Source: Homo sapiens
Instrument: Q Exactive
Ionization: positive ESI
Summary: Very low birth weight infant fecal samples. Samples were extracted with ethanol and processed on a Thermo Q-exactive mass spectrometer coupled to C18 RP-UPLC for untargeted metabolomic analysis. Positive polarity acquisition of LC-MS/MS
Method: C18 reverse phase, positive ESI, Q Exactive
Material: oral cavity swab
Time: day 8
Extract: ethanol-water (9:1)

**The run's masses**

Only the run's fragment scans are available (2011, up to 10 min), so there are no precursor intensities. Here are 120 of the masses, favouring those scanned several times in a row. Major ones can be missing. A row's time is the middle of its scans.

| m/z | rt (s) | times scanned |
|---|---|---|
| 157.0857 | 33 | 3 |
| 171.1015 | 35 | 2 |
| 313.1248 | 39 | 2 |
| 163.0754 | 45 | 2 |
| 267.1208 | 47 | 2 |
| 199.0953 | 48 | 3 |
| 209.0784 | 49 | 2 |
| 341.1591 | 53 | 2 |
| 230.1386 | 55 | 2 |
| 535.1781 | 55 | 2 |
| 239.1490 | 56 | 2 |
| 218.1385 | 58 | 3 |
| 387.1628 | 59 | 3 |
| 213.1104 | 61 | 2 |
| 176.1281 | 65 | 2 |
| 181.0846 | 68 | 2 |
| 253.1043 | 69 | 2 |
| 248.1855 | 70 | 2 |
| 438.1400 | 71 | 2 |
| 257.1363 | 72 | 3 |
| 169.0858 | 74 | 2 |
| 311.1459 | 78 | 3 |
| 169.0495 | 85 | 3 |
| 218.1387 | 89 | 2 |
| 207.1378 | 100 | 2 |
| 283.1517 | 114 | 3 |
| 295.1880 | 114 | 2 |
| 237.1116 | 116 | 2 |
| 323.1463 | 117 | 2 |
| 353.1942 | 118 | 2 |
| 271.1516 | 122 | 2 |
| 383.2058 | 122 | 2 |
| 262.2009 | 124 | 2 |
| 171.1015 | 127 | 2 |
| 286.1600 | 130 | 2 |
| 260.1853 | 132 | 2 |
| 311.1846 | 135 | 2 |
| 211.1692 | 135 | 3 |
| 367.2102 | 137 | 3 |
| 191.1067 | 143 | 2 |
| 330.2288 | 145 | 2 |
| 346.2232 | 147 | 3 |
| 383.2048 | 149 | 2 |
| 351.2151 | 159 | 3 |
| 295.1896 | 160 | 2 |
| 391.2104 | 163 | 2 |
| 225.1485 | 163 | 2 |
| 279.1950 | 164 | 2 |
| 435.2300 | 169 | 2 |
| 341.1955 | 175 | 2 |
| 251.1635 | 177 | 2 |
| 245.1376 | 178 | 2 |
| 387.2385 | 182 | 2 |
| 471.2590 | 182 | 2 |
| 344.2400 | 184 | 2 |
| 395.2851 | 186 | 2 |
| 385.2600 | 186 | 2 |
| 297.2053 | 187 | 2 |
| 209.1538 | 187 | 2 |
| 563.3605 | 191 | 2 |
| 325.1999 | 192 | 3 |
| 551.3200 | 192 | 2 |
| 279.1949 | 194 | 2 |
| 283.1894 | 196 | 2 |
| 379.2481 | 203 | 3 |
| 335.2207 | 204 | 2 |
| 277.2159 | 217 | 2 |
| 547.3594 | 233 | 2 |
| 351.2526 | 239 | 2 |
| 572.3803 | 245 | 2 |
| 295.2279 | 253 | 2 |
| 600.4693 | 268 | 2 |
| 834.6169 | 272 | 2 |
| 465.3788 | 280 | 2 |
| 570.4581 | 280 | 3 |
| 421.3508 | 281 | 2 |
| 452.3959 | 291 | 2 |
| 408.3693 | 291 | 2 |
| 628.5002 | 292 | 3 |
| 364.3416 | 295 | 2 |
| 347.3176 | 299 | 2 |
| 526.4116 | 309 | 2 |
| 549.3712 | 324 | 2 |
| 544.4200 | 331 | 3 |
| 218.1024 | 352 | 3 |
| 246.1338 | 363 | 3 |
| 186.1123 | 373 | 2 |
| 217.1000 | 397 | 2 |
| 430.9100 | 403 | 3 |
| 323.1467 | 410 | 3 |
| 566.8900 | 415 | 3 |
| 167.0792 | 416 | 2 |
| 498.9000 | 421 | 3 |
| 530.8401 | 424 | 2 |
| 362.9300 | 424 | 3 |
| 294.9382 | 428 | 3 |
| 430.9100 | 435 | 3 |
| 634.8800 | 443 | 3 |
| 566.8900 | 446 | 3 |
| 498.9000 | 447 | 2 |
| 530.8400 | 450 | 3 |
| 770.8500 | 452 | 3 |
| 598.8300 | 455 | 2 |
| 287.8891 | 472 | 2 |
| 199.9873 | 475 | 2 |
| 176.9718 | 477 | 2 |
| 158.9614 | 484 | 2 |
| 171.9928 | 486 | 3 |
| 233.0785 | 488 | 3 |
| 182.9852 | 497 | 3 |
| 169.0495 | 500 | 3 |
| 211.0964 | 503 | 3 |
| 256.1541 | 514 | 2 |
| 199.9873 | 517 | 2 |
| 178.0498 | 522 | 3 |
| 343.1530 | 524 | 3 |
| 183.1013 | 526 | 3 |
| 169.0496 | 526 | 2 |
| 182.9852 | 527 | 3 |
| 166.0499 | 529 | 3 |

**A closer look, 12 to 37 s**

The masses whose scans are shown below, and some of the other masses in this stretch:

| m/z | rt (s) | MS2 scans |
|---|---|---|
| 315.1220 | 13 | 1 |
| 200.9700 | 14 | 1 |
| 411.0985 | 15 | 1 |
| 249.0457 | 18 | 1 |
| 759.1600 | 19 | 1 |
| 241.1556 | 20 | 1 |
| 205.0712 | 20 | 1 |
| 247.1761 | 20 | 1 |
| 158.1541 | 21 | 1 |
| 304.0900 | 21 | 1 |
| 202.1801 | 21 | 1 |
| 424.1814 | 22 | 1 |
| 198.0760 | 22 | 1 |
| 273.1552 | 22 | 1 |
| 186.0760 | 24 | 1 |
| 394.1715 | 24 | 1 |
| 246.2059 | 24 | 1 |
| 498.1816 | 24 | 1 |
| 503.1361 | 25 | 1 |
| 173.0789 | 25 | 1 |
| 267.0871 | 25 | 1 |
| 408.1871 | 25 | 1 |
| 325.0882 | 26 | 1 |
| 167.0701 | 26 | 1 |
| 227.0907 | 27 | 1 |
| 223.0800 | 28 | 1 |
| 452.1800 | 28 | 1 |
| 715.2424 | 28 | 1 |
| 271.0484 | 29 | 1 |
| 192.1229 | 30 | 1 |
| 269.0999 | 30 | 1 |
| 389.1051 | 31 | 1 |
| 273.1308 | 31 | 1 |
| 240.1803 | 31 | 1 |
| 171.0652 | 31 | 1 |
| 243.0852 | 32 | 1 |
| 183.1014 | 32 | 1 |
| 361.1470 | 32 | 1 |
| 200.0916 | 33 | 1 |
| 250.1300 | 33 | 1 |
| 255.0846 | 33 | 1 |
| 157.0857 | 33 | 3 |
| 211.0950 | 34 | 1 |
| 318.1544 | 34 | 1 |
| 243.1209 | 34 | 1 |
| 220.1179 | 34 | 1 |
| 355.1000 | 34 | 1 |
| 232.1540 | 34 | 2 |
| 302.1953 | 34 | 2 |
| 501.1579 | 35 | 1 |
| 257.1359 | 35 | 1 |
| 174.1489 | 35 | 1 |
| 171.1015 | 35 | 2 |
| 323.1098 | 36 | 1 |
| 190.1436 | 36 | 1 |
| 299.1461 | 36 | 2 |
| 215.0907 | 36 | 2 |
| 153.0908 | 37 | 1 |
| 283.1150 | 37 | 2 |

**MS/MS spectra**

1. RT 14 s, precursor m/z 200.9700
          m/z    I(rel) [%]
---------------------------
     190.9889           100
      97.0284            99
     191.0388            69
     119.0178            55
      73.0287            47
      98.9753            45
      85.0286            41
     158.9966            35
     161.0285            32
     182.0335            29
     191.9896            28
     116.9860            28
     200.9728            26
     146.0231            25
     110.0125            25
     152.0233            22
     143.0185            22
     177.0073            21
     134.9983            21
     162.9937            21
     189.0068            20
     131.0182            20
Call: Unassigned.

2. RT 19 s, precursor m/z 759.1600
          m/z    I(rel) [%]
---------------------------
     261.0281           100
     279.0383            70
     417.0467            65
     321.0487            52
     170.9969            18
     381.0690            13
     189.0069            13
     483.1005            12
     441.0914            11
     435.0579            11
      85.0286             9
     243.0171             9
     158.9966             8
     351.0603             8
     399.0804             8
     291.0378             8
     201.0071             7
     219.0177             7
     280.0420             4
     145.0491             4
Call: Precursor loses C12H20O10 to 435.0579. Low-mass fragments fit 85.0286 C4H5O2+.

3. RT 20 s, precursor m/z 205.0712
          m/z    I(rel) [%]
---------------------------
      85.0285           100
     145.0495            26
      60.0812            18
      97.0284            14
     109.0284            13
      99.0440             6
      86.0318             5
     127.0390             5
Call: Tentative composition C8H13O6+.
Peak formulas, by exact mass: 85.0285: C4H5O2+; 97.0284: C5H5O2+; 99.0440: C5H7O2+; 109.0284: C6H5O2+; 127.0390: C6H7O3+ (loss of C2H6O3); 145.0495: C6H9O4+ (loss of C2H4O2)

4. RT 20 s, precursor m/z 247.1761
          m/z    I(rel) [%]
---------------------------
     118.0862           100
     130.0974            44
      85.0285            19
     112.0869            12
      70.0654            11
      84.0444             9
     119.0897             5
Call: Low-mass fragments fit 118.0862 C5H12NO2+, 84.0444 C4H6NO+, 70.0654 C4H8N+. Formula candidates: C10H23N4O3+ 0.24.

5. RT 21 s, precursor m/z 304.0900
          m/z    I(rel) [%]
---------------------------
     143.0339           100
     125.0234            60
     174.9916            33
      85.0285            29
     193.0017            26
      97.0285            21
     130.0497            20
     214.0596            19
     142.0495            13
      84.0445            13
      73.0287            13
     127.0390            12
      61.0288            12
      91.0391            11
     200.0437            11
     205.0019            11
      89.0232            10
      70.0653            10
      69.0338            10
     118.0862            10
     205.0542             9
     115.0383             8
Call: Low-mass fragments fit 142.0495 C6H8NO3+, 130.0497 C5H8NO3+, 125.0234 C6H5O3+, 118.0862 C5H12NO2+, 115.0383 C5H7O3+, 97.0285 C5H5O2+, 91.0391 C3H7O3+, 89.0232 C3H5O3+, 85.0285 C4H5O2+, 84.0445 C4H6NO+, 73.0287 C3H5O2+, 70.0653 C4H8N+, 69.0338 C4H5O+, 61.0288 C2H5O2+.

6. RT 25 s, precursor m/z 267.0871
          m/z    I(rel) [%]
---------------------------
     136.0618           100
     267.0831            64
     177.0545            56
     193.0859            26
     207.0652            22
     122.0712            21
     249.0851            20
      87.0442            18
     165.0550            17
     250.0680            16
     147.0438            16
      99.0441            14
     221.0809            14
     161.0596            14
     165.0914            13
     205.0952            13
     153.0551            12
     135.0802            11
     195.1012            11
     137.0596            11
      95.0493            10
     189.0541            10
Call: Precursor loses CH2O2 to 221.0809, C2H4O2 to 207.0652, C2H2O3 to 193.0859. Low-mass fragments fit 153.0551 C8H9O3+, 95.0493 C6H7O+, 87.0442 C4H7O2+.

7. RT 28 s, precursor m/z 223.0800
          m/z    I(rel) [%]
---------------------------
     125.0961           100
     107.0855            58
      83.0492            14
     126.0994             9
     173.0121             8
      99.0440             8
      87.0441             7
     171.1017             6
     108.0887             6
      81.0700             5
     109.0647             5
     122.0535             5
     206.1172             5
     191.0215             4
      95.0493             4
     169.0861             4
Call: Low-mass fragments fit 107.0855 C8H11+, 87.0441 C4H7O2+, 83.0492 C5H7O+.

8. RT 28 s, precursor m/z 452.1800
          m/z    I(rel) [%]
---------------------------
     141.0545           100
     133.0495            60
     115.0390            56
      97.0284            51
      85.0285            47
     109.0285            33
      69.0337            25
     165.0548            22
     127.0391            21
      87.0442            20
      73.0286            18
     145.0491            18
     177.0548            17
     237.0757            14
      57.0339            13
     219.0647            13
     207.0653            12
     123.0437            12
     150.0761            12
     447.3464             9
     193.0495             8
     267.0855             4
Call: Low-mass fragments fit 127.0391 C6H7O3+, 115.0390 C5H7O3+, 109.0285 C6H5O2+, 87.0442 C4H7O2+, 85.0285 C4H5O2+, 73.0286 C3H5O2+, 69.0337 C4H5O+, 57.0339 C3H5O+. Formula candidates: C24H26N3O6+ 0.10.

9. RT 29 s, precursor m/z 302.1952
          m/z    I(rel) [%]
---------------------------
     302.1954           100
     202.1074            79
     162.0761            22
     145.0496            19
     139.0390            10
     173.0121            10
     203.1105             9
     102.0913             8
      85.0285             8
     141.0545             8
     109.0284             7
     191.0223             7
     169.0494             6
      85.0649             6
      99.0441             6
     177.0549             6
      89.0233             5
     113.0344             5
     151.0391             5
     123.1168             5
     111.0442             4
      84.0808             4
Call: Tentatively CC1(C)CC(OC(=O)CCC(=O)O)CC(C)(C)N1CCO (C15H27NO5, [M+H]+). A better scan would help confirm this.
Peak formulas, by exact mass: 84.0808: C5H10N+; 85.0285: C4H5O2+; 85.0649: C5H9O+; 89.0233: C3H5O3+; 99.0441: C5H7O2+; 102.0913: C5H12NO+; 109.0284: C6H5O2+; 111.0442: C6H7O2+; 123.1168: C9H15+; 139.0390: C7H7O3+; 141.0545: C7H9O3+; 145.0496: C6H9O4+; 151.0391: C8H7O3+; 162.0761: C6H12NO4+; 202.1074: C9H16NO4+; 302.1954: precursor
Candidates for C15H27NO5 [M+H]+, with the chance of each: CC1(C)CC(OC(=O)CCC(=O)O)CC(C)(C)N1CCO: 55%; other: 45%

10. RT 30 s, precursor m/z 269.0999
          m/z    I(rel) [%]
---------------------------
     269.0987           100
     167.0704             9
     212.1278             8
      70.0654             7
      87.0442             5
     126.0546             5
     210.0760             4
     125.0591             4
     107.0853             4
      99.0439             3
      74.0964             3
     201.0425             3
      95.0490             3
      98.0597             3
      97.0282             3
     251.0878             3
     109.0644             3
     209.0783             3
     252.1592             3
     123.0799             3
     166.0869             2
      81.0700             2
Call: Precursor loses C2H4O2 to 209.0783. Low-mass fragments fit 107.0853 C8H11+, 87.0442 C4H7O2+, 81.0700 C6H9+, 74.0964 C4H12N+, 70.0654 C4H8N+.

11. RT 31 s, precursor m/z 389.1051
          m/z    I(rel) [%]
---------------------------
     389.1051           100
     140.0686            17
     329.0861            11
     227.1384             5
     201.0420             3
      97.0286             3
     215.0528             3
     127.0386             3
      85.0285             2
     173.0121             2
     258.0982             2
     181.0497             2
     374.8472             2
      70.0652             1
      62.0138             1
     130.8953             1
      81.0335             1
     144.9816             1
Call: Tentative composition C14H22NaO11+. This ion alone may not settle the call.

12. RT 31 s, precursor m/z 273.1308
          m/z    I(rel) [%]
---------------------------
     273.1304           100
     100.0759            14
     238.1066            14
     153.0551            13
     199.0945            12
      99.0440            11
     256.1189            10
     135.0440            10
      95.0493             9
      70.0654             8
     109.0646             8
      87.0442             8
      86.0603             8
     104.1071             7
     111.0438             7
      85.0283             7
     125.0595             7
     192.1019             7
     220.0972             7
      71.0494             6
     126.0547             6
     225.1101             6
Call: Low-mass fragments fit 104.1071 C5H14NO+, 100.0759 C5H10NO+, 95.0493 C6H7O+, 87.0442 C4H7O2+, 86.0603 C4H8NO+, 71.0494 C4H7O+, 70.0654 C4H8N+.

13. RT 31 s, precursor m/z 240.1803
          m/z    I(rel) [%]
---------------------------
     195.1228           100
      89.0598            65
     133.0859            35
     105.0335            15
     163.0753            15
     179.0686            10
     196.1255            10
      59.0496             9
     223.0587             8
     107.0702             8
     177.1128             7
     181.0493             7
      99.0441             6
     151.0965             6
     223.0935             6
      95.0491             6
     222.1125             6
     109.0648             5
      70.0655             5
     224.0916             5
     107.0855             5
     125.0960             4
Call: Tentatively 3,6,9,12-Tetraoxatetradecan-1-ol, CCOCCOCCOCCOCCO (C10H22O5, [M+NH4]+). Class: Organooxygen compounds.
Peak formulas, by exact mass: 59.0496: C3H7O+; 89.0598: C4H9O2+; 95.0491: C6H7O+; 99.0441: C5H7O2+; 107.0702: C4H11O3+; 107.0855: C8H11+; 109.0648: C7H9O+; 151.0965: C6H15O4+ (loss of C4H11NO); 177.1128: C8H17O4+; 195.1228: C8H19O5+ (loss of C2H7N)
Candidates for C10H22O5 [M+NH4]+, with the chance of each: 3,6,9,12-Tetraoxatetradecan-1-ol, CCOCCOCCOCCOCCO: 69%; other: 31%

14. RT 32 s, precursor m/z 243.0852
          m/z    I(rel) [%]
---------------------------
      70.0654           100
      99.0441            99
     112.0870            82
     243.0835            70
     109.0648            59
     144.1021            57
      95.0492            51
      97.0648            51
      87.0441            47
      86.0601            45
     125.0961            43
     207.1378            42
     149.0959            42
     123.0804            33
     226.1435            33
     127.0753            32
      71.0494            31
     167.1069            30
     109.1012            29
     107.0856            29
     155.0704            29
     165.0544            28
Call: Low-mass fragments fit 155.0704 C8H11O3+, 109.1012 C8H13+, 107.0856 C8H11+, 87.0441 C4H7O2+, 86.0601 C4H8NO+, 71.0494 C4H7O+, 70.0654 C4H8N+.

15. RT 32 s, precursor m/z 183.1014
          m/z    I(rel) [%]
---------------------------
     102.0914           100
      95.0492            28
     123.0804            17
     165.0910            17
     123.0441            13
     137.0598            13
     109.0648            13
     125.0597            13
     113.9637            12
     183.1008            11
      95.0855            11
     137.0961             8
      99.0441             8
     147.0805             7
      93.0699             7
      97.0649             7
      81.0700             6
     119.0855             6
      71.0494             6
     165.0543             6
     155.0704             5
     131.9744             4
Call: Ion C10H15O3+, likely [M+H]+ of C10H14O3; structure open.
Peak formulas, by exact mass: 71.0494: C4H7O+; 81.0700: C6H9+; 93.0699: C7H9+ (loss of C3H6O3); 95.0492: C6H7O+ (loss of C4H8O2); 95.0855: C7H11+ (loss of C3H4O3); 97.0649: C6H9O+ (loss of C4H6O2); 99.0441: C5H7O2+ (loss of C5H8O); 109.0648: C7H9O+ (loss of C3H6O2); 119.0855: C9H11+ (loss of CH2O2 + H2O); 123.0441: C7H7O2+ (loss of C3H8O); 125.0597: C7H9O2+ (loss of C3H6O); 137.0598: C8H9O2+ (loss of C2H6O); 137.0961: C9H13O+ (loss of CH2O2); 147.0805: C10H11O+ (loss of 2 H2O); 155.0704: C8H11O3+ (loss of C2H4); 165.0910: C10H13O2+ (loss of H2O); 183.1008: precursor

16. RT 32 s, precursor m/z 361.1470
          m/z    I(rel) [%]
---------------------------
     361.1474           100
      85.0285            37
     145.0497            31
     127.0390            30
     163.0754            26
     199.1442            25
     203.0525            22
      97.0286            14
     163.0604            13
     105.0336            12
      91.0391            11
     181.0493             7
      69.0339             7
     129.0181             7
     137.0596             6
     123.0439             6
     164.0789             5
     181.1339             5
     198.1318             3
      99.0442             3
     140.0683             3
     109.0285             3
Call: Ion C14H26NaO9+, likely [M+Na]+ of C14H26O9; structure open.
Peak formulas, by exact mass: 69.0339: C4H5O+; 85.0285: C4H5O2+; 91.0391: C3H7O3+; 97.0286: C5H5O2+; 99.0442: C5H7O2+; 105.0336: C7H5O+; 109.0285: C6H5O2+; 123.0439: C7H7O2+; 127.0390: C6H7O3+; 129.0181: C5H5O4+; 137.0596: C8H9O2+; 145.0497: C6H9O4+; 163.0604: C6H11O5+; 163.0754: C10H11O2+; 181.0493: C9H9O4+; 203.0525: C6H12NaO6+; 361.1474: precursor

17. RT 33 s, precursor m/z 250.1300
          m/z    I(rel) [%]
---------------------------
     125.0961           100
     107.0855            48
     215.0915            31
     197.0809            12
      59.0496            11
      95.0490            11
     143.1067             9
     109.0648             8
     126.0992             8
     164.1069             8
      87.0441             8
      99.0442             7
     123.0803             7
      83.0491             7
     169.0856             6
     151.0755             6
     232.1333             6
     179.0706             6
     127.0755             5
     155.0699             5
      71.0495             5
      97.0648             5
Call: Tentative composition C10H20NO6+.
Peak formulas, by exact mass: 59.0496: C3H7O+; 71.0495: C4H7O+; 83.0491: C5H7O+; 87.0441: C4H7O2+; 95.0490: C6H7O+; 97.0648: C6H9O+; 99.0442: C5H7O2+; 107.0855: C8H11+; 109.0648: C7H9O+; 127.0755: C7H11O2+; 143.1067: C8H15O2+; 151.0755: C9H11O2+; 155.0699: C8H11O3+; 169.0856: C9H13O3+; 179.0706: C10H11O3+; 197.0809: C10H13O4+ (loss of 2 H2O + NH3); 215.0915: C10H15O5+ (loss of H2O + NH3)

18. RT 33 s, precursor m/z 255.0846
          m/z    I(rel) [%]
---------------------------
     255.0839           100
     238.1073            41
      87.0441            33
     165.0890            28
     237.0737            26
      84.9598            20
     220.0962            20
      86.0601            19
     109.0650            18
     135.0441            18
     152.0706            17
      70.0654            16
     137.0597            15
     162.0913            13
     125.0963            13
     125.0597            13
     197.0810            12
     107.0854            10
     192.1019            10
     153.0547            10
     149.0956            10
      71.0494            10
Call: Precursor loses H2O to 237.0737. Low-mass fragments fit 153.0547 C8H9O3+, 109.0650 C7H9O+, 107.0854 C8H11+, 87.0441 C4H7O2+, 86.0601 C4H8NO+, 71.0494 C4H7O+, 70.0654 C4H8N+.

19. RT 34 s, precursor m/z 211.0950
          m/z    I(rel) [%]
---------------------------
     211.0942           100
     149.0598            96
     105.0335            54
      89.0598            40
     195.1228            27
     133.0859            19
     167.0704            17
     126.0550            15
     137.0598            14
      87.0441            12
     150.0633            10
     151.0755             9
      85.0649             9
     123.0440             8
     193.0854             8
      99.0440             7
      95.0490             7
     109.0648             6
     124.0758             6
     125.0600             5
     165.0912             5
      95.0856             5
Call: Low-mass fragments fit 125.0600 C7H9O2+, 95.0856 C7H11+, 89.0598 C4H9O2+, 87.0441 C4H7O2+, 85.0649 C5H9O+.

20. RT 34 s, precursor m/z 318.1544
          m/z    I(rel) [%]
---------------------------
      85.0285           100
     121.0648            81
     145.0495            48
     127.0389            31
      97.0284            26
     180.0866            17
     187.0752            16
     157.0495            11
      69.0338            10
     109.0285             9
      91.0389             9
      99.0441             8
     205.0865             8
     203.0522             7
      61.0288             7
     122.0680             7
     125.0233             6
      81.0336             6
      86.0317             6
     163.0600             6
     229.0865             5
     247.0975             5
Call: [M+NH4]+ of C14H20O7; a weak lead is Salidroside, OCC1OC(OCCc2ccc(O)cc2)C(O)C(O)C1O or something close to it.
Peak formulas, by exact mass: 61.0288: C2H5O2+; 69.0338: C4H5O+; 81.0336: C5H5O+; 85.0285: C4H5O2+; 91.0389: C3H7O3+; 97.0284: C5H5O2+; 99.0441: C5H7O2+; 109.0285: C6H5O2+; 121.0648: C8H9O+; 125.0233: C6H5O3+; 127.0389: C6H7O3+; 145.0495: C6H9O4+; 157.0495: C7H9O4+; 163.0600: C6H11O5+; 180.0866: C6H14NO5+; 187.0752: C12H11O2+; 205.0865: C12H13O3+; 229.0865: C14H13O3+; 247.0975: C14H15O4+

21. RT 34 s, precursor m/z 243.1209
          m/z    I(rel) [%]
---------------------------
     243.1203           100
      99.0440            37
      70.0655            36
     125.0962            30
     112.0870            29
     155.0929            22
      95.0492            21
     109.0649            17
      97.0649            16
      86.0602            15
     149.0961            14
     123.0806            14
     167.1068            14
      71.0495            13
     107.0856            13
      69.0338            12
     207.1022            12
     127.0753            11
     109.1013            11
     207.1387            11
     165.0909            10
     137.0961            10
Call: Low-mass fragments fit 109.1013 C8H13+, 109.0649 C7H9O+, 107.0856 C8H11+, 97.0649 C6H9O+, 86.0602 C4H8NO+, 71.0495 C4H7O+, 70.0655 C4H8N+.

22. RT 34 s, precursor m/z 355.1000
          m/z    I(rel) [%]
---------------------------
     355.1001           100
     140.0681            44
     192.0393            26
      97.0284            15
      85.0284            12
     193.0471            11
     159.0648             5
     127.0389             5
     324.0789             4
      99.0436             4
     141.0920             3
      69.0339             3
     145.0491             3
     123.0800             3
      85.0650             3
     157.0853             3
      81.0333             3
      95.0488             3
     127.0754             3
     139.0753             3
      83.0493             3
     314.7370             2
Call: Ion C14H20NaO9+, likely [M+Na]+ of C14H20O9; structure open.
Peak formulas, by exact mass: 69.0339: C4H5O+; 81.0333: C5H5O+; 83.0493: C5H7O+; 85.0284: C4H5O2+; 85.0650: C5H9O+; 95.0488: C6H7O+; 97.0284: C5H5O2+; 99.0436: C5H7O2+; 127.0389: C6H7O3+; 127.0754: C7H11O2+; 139.0753: C8H11O2+; 141.0920: C8H13O2+; 145.0491: C6H9O4+; 157.0853: C8H13O3+; 159.0648: C7H11O4+; 192.0393: C8H9NaO4+•; 193.0471: C8H10NaO4+; 355.1001: precursor
Candidates for C14H20O9 [M+Na]+, with the chance of each: Koaburaside, COc1cc(OC2OC(CO)C(O)C(O)C2O)cc(OC)c1O: 7%; Leonuriside A, COc1cc(O)cc(OC)c1OC1OC(CO)C(O)C(O)C1O: 3%; other: 90%

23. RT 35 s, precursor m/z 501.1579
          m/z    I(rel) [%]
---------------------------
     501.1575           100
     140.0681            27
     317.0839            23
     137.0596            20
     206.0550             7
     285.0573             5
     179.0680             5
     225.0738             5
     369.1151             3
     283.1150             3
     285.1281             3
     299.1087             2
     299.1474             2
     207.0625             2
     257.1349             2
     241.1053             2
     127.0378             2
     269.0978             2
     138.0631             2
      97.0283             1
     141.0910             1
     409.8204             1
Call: Composition C20H30NaO13+; not identified further.
Peak formulas, by exact mass: 97.0283: C5H5O2+; 137.0596: C8H9O2+; 141.0910: C8H13O2+; 179.0680: C8H12NaO3+; 206.0550: C9H11NaO4+•; 207.0625: C9H12NaO4+; 225.0738: C9H14NaO5+; 241.1053: C10H18NaO5+; 257.1349: C11H22NaO5+; 283.1150: C12H20NaO6+; 285.0573: C10H14NaO8+; 299.1087: C12H20NaO7+; 317.0839: C11H18NaO9+; 369.1151: C15H22NaO9+; 501.1575: precursor

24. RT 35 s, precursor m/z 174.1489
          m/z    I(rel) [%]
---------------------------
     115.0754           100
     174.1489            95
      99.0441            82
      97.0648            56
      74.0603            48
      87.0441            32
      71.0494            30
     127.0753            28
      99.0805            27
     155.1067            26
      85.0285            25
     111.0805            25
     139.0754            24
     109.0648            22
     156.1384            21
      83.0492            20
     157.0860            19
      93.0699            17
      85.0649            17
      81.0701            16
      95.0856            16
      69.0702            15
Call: Tentatively CC1(C)CC(O)CC(C)(C)N1O (C9H19NO2, [M+H]+).
Peak formulas, by exact mass: 69.0702: C5H9+; 71.0494: C4H7O+; 74.0603: C3H8NO+; 81.0701: C6H9+; 83.0492: C5H7O+; 85.0285: C4H5O2+; 85.0649: C5H9O+ (loss of C4H11NO); 87.0441: C4H7O2+ (loss of C5H13N); 93.0699: C7H9+; 95.0856: C7H11+; 97.0648: C6H9O+; 99.0805: C6H11O+ (loss of C3H9NO); 111.0805: C7H11O+; 115.0754: C6H11O2+ (loss of C3H9N); 156.1384: C9H18NO+ (loss of H2O); 174.1489: precursor
Candidates for C9H19NO2 [M+H]+, with the chance of each: CC1(C)CC(O)CC(C)(C)N1O: 54%; 3,3,7,7-tetramethyloxazepan-5-ol, CC1(C)CC(O)CC(C)(C)ON1: 3%; other: 43%

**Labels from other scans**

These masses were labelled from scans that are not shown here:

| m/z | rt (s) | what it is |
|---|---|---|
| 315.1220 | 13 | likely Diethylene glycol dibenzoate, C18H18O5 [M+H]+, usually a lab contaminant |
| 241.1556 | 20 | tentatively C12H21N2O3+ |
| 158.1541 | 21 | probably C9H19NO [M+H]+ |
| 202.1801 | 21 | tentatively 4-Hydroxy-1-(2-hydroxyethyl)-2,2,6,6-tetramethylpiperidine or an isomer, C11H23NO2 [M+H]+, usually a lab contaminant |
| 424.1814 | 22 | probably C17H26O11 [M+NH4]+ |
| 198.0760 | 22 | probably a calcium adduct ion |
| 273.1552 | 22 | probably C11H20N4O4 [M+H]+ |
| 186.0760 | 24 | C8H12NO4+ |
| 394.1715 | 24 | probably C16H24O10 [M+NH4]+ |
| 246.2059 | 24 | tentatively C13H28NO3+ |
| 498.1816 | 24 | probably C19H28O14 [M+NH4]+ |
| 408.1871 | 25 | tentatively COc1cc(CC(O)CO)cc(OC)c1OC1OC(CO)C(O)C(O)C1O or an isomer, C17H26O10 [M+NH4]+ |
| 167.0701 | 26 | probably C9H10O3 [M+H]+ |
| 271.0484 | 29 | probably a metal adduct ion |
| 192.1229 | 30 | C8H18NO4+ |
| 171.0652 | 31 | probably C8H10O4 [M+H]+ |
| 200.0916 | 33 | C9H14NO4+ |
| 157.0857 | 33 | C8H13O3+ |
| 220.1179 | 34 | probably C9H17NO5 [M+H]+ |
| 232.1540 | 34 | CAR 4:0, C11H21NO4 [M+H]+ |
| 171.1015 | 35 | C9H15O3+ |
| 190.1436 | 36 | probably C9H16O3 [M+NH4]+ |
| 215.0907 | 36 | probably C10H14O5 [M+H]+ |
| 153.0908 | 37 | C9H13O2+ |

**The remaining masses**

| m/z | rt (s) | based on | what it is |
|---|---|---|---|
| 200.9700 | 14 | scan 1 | not assigned |
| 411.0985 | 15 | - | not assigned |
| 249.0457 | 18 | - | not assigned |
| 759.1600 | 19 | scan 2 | not assigned |
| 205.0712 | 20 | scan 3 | tentatively C8H13O6+ |
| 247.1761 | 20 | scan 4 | not assigned |
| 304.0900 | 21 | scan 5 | not assigned |
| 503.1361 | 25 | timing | probably [M+Na]+ of the molecule that gives 498.1816 (C19H28O14) |
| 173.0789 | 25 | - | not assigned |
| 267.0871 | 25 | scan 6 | not assigned |
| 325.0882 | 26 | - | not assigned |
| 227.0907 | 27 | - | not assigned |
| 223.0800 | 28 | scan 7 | not assigned |
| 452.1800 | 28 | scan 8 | not assigned |
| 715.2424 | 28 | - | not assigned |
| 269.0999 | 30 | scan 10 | not assigned |
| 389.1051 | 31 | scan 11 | tentatively C14H22NaO11+ |
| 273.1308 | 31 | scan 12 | not assigned |
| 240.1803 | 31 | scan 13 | tentatively 3,6,9,12-Tetraoxatetradecan-1-ol, C10H22O5 [M+NH4]+, usually a lab contaminant |
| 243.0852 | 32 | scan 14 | not assigned |
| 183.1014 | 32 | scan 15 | probably C10H14O3 [M+H]+ |
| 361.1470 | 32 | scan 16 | probably C14H26O9 [M+Na]+ |
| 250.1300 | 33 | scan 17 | tentatively C10H20NO6+ |
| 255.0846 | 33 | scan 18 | not assigned |
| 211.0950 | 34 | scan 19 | not assigned |
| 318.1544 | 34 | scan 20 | tentatively Salidroside or an isomer, C14H20O7 [M+NH4]+ |
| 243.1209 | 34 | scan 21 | not assigned |
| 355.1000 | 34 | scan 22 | probably C14H20O9 [M+Na]+ |
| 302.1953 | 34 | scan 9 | tentatively CC1(C)CC(OC(=O)CCC(=O)O)CC(C)(C)N1CCO, C15H27NO5 [M+H]+, usually a lab contaminant |
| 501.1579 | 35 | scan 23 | C20H30NaO13+ |
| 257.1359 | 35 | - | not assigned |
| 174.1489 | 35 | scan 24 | tentatively CC1(C)CC(O)CC(C)(C)N1O, C9H19NO2 [M+H]+ |
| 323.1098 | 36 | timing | probably [M+Na]+ of the molecule that gives 318.1544 (tentatively Salidroside or an isomer) |
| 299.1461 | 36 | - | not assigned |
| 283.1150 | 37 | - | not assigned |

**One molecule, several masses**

- At 24 s, 2 masses probably come from one molecule, C19H28O14: 498.1816 [M+NH4]+ and 503.1361 [M+Na]+.
- At 34 s, 2 masses probably come from one molecule, tentatively Salidroside or an isomer (C14H20O7): 318.1544 [M+NH4]+ and 323.1098 [M+Na]+.